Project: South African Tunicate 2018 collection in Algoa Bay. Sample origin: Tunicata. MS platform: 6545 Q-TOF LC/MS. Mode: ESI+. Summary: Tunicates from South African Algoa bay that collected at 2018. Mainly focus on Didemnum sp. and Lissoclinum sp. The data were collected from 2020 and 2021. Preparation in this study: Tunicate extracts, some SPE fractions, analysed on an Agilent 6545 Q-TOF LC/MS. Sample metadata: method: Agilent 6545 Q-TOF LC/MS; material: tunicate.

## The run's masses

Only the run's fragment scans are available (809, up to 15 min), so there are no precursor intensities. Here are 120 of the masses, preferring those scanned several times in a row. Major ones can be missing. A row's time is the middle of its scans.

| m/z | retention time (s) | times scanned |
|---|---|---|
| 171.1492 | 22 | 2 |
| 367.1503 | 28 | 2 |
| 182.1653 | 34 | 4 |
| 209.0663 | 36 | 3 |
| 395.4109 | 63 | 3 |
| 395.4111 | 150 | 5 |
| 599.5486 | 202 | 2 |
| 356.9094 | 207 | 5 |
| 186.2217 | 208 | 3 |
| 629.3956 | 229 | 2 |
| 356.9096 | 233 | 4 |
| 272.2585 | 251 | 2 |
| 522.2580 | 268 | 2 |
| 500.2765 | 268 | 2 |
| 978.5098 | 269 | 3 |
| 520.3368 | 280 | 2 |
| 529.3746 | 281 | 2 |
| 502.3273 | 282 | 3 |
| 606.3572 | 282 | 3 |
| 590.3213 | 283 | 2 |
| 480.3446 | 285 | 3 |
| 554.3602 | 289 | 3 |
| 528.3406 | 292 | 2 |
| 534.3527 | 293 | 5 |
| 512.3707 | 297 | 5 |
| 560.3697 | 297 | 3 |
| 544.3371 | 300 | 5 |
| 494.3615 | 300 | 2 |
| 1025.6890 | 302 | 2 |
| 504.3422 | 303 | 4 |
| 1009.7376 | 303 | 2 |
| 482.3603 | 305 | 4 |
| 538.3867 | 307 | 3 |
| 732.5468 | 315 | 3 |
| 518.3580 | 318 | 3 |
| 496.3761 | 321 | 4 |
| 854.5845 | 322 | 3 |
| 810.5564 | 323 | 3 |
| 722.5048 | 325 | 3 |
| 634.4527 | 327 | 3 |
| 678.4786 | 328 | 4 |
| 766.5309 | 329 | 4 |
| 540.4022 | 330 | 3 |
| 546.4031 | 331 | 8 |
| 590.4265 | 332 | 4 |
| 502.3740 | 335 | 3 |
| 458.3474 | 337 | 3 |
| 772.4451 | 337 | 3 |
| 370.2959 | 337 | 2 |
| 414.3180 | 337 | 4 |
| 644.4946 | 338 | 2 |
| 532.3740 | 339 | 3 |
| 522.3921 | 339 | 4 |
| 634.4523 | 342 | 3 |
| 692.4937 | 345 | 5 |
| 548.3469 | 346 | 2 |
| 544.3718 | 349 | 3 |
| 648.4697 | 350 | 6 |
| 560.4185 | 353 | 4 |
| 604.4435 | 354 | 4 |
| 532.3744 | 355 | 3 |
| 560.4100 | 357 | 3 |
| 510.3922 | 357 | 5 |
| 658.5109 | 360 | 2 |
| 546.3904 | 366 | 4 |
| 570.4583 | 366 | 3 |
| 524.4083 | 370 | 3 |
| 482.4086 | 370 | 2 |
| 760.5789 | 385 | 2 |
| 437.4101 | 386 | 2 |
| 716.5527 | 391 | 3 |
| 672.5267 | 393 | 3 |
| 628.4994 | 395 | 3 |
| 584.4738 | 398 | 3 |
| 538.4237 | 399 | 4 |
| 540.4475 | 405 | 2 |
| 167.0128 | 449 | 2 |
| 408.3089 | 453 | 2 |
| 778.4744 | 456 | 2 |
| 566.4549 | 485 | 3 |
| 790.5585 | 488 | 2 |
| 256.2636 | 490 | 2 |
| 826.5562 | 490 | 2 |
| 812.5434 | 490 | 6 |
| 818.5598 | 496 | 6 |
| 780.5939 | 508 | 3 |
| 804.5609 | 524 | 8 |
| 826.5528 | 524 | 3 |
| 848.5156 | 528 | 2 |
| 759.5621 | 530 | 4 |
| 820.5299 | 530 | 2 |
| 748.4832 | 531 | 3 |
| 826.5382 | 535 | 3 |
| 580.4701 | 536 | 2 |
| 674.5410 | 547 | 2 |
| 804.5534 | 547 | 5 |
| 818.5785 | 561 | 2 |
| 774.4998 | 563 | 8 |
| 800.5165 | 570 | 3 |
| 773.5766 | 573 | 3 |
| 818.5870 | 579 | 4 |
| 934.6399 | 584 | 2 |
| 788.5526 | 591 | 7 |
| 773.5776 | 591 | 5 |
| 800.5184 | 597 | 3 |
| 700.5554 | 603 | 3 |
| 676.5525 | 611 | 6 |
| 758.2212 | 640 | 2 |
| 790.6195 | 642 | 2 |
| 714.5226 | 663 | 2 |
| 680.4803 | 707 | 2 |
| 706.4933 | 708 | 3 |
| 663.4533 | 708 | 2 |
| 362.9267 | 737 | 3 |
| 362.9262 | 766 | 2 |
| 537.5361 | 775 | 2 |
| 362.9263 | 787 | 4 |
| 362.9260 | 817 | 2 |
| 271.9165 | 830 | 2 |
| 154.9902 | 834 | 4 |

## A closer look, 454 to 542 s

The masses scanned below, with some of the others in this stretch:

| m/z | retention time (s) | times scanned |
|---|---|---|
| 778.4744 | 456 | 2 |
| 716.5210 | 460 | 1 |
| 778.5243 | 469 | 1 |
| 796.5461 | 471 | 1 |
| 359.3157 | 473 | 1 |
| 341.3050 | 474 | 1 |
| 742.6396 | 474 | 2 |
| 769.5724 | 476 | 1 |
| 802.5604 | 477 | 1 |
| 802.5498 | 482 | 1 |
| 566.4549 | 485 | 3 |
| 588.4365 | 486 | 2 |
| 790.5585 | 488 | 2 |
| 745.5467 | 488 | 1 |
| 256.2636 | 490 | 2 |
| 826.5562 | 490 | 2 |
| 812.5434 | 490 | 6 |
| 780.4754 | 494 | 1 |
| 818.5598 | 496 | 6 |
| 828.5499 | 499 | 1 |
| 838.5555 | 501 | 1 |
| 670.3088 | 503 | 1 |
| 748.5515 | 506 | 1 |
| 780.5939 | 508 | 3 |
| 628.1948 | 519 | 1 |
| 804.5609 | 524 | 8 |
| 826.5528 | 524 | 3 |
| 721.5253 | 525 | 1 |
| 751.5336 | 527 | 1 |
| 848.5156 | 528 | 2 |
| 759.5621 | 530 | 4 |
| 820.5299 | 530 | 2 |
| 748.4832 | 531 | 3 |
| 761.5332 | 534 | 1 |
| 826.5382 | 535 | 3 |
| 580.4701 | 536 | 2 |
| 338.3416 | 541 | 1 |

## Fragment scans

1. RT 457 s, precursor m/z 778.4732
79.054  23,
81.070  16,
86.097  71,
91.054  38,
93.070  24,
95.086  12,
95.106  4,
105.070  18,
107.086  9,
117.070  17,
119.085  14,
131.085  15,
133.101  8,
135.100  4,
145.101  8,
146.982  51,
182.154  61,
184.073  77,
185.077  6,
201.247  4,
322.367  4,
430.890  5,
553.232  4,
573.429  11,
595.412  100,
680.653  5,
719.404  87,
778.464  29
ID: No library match. Formula: undetermined. By mass alone: 145.101 C11H13+, 133.101 C10H13+, 131.085 C10H11+, 119.085 C9H11+, 117.070 C9H9+, 107.086 C8H11+, 105.070 C8H9+, 95.086 C7H11+, 93.070 C7H9+, 91.054 C7H7+, 86.097 C5H12N+, 81.070 C6H9+, 79.054 C6H7+. Often a marker: 91.054 (benzyl or tropylium); isomers are possible.

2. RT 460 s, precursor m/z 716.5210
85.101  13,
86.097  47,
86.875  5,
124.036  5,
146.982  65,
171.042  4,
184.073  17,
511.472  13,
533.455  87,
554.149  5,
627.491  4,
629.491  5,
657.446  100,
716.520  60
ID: Tentative composition C39H75NO8P+.
Peak formulas, by exact mass:
- 85.101 C6H13+
- 86.097 C5H12N+
- 171.042 C4H12O5P+
- 511.472 C32H63O4+
- 533.455 C34H61O4+ (C5H14NO4P lost)
- 629.491 C36H70O6P+ (C3H5NO2 lost)
- 657.446 C36H66O8P+ (C3H9N lost)
- 716.520 C39H75NO8P+ (precursor)

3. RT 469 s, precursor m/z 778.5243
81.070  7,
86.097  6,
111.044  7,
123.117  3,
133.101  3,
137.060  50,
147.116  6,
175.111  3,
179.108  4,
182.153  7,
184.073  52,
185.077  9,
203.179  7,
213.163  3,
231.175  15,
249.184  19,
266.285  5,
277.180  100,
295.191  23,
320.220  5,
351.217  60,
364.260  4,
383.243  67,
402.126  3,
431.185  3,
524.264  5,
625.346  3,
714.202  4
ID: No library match. Formula: undetermined. By mass alone: 147.116 C11H15+, 86.097 C5H12N+, 81.070 C6H9+.

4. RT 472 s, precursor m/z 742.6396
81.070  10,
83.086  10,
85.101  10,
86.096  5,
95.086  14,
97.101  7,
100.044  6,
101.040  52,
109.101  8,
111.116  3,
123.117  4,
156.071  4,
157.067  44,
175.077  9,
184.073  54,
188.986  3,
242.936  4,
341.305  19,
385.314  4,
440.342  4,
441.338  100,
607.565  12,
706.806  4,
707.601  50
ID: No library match. Formula: undetermined. Neutral losses: H2O + NH3 to 707.601. By mass alone: 109.101 C8H13+, 97.101 C7H13+, 95.086 C7H11+, 85.101 C6H13+, 83.086 C6H11+, 81.070 C6H9+.

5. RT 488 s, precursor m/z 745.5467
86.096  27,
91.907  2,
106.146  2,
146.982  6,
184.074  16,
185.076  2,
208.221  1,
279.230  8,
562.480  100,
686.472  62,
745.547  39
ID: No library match. Formula: undetermined. Neutral losses: C3H9N to 686.472. By mass alone: 86.096 C5H12N+.

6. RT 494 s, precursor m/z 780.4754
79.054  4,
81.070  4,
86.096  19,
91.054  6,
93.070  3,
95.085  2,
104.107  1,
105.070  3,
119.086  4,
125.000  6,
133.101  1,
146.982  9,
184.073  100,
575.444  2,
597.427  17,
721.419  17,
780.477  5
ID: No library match. Formula: undetermined. By mass alone: 91.054 C7H7+, 86.096 C5H12N+.

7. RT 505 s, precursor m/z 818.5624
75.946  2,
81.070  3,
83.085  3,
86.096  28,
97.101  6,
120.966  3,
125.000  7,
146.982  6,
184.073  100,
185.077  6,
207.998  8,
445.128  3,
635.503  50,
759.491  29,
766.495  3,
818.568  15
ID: Tentative composition C45H82NNaO8P+. Another ion of the same compound would help confirm this.
Peak formulas, by exact mass:
- 86.096 C5H12N+
- 97.101 C7H13+
- 146.982 C2H5NaO4P+
- 207.998 C3H8NNaO6P+
- 759.491 C42H73NaO8P+ (C3H9N lost)
- 818.568 C45H82NNaO8P+ (precursor)

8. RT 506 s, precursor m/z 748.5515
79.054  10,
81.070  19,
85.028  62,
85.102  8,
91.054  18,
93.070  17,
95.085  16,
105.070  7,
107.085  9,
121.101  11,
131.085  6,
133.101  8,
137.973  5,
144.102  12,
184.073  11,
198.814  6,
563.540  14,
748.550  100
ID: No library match. Candidate ion formulas, none certain: C40H79NO9P+ 0.22; C47H74NO6+ 0.12; C40H78NO11+ 0.11. By mass alone: 133.101 C10H13+, 131.085 C10H11+, 121.101 C9H13+, 107.085 C8H11+, 105.070 C8H9+, 95.085 C7H11+, 93.070 C7H9+, 91.054 C7H7+, 85.102 C6H13+, 85.028 C4H5O2+, 81.070 C6H9+, 79.054 C6H7+. Often a marker: 91.054 (benzyl or tropylium); isomers are possible.

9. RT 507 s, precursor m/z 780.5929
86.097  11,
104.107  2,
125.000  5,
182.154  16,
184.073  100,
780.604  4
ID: Composition C45H83NO7P+; not identified further. A better scan would help confirm this.
Peak formulas, by exact mass:
- 86.097 C5H12N+
- 125.000 C2H6O4P+
- 182.154 C11H20NO+

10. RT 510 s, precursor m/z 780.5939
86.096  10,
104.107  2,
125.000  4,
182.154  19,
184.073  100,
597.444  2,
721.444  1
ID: Tentative composition C45H83NO7P+. A better scan would help confirm this.
Peak formulas, by exact mass:
- 86.096 C5H12N+
- 182.154 C11H20NO+

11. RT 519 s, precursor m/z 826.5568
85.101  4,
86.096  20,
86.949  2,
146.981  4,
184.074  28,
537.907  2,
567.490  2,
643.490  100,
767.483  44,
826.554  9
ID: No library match. Formula: undetermined. Neutral losses: C3H9N to 767.483. By mass alone: 86.096 C5H12N+.

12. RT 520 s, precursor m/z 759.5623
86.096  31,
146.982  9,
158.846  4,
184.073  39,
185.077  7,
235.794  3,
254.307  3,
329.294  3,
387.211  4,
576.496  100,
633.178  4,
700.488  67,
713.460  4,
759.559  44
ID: Tentatively the lipid SM 34:0;O4 (C39H81N2O8P, [M+Na]+).
Peak formulas, by exact mass:
- 86.096 C5H12N+
- 146.982 C2H5NaO4P+
- 700.488 C36H72NNaO8P+ (C3H9N lost)
- 759.559 C39H81N2NaO8P+ (precursor)

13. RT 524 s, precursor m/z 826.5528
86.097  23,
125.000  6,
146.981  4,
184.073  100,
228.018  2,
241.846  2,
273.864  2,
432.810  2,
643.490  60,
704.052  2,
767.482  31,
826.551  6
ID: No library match. Formula: undetermined. Neutral losses: C3H9N to 767.482. By mass alone: 86.097 C5H12N+.

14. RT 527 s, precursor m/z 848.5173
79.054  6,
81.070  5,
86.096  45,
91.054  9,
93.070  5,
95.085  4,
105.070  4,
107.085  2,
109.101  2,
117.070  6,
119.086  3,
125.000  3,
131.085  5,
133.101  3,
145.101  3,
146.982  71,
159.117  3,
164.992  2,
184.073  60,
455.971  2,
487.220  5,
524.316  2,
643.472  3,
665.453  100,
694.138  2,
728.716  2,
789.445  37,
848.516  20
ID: C48H76NNaO8P+; most likely C48H76NO8P as [M+Na]+. No structure assigned.
Peak formulas, by exact mass:
- 79.054 C6H7+
- 81.070 C6H9+
- 86.096 C5H12N+
- 91.054 C7H7+
- 93.070 C7H9+
- 117.070 C9H9+
- 131.085 C10H11+
- 146.982 C2H5NaO4P+
- 487.220 C25H37NaO6P+
- 789.445 C45H67NaO8P+ (C3H9N lost)
- 848.516 C48H76NNaO8P+ (precursor)

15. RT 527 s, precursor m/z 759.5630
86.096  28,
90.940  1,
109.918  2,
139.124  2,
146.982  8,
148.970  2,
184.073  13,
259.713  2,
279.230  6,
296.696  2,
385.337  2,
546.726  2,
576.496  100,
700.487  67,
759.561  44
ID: Tentatively the lipid SM 34:0;O4 (C39H81N2O8P, [M+Na]+).
Peak formulas, by exact mass:
- 86.096 C5H12N+
- 146.982 C2H5NaO4P+
- 700.487 C36H72NNaO8P+ (C3H9N lost)
- 759.561 C39H81N2NaO8P+ (precursor)

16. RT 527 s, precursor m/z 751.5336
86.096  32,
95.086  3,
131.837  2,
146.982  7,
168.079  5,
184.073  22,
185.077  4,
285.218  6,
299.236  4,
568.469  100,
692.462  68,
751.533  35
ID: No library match. Formula: undetermined. Neutral losses: C3H9N to 692.462. By mass alone: 86.096 C5H12N+.

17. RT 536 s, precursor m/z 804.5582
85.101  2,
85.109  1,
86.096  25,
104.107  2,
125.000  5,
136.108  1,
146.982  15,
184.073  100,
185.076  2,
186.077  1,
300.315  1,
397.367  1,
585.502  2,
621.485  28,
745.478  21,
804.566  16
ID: Likely the lipid PC 38:7 (C46H78NO8P, [M+H]+). A better scan would help confirm this.
Peak formulas, by exact mass:
- 86.096 C5H12N+
- 125.000 C2H6O4P+
- 745.478 C43H70O8P+ (C3H9N lost)

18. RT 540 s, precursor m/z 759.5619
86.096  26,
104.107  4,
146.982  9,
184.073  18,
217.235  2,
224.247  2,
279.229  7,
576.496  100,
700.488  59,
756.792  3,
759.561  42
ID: Tentatively the lipid SM 34:0;O4 (C39H81N2O8P, [M+Na]+).
Peak formulas, by exact mass:
- 86.096 C5H12N+
- 146.982 C2H5NaO4P+
- 700.488 C36H72NNaO8P+ (C3H9N lost)
- 759.561 C39H81N2NaO8P+ (precursor)

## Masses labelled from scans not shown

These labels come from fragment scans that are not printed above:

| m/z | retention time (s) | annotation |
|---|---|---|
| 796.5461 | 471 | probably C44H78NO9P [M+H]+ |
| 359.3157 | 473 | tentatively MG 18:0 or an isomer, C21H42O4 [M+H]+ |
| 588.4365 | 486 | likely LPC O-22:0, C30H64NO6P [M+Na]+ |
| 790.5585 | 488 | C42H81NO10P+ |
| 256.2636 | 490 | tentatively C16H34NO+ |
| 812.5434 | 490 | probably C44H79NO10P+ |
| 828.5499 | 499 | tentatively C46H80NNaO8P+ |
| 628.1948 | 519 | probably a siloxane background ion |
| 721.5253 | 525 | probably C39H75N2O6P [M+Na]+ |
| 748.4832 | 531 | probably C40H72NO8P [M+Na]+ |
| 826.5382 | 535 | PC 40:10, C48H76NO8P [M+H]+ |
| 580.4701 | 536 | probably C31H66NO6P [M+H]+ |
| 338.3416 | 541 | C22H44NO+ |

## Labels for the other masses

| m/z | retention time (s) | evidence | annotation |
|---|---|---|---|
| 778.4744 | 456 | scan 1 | unassigned |
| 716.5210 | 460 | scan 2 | tentatively C39H75NO8P+ |
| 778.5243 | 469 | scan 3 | unassigned |
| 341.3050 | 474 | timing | probably [M+H-H2O]+ of the molecule that gives 359.3157 (tentatively MG 18:0 or an isomer) |
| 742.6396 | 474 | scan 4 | unassigned |
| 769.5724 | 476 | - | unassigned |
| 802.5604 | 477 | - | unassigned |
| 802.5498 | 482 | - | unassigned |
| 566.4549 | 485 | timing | probably [M+H]+ of the molecule that gives 588.4365 (likely LPC O-22:0) |
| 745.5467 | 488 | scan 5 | unassigned |
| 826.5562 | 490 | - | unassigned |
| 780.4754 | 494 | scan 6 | unassigned |
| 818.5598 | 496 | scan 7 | tentatively C45H82NNaO8P+ |
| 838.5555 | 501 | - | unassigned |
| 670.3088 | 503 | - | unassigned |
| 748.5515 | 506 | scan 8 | unassigned |
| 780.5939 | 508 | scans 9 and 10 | probably C45H83NO7P+ |
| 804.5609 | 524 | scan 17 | likely PC 38:7, C46H78NO8P [M+H]+ |
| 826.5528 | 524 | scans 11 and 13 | unassigned |
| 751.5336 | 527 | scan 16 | unassigned |
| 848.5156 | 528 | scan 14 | probably C48H76NO8P [M+Na]+ |
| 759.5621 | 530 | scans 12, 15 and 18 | tentatively SM 34:0;O4, C39H81N2O8P [M+Na]+ |
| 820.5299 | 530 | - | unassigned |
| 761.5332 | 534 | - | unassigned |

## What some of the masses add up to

- At 473 s, 2 masses probably come from one molecule, tentatively MG 18:0 or an isomer (C21H42O4): 359.3157 [M+H]+ and 341.3050 [M+H-H2O]+.
- At 486 s, 2 masses probably come from one molecule, likely LPC O-22:0 (C30H64NO6P): 588.4365 [M+Na]+ and 566.4549 [M+H]+.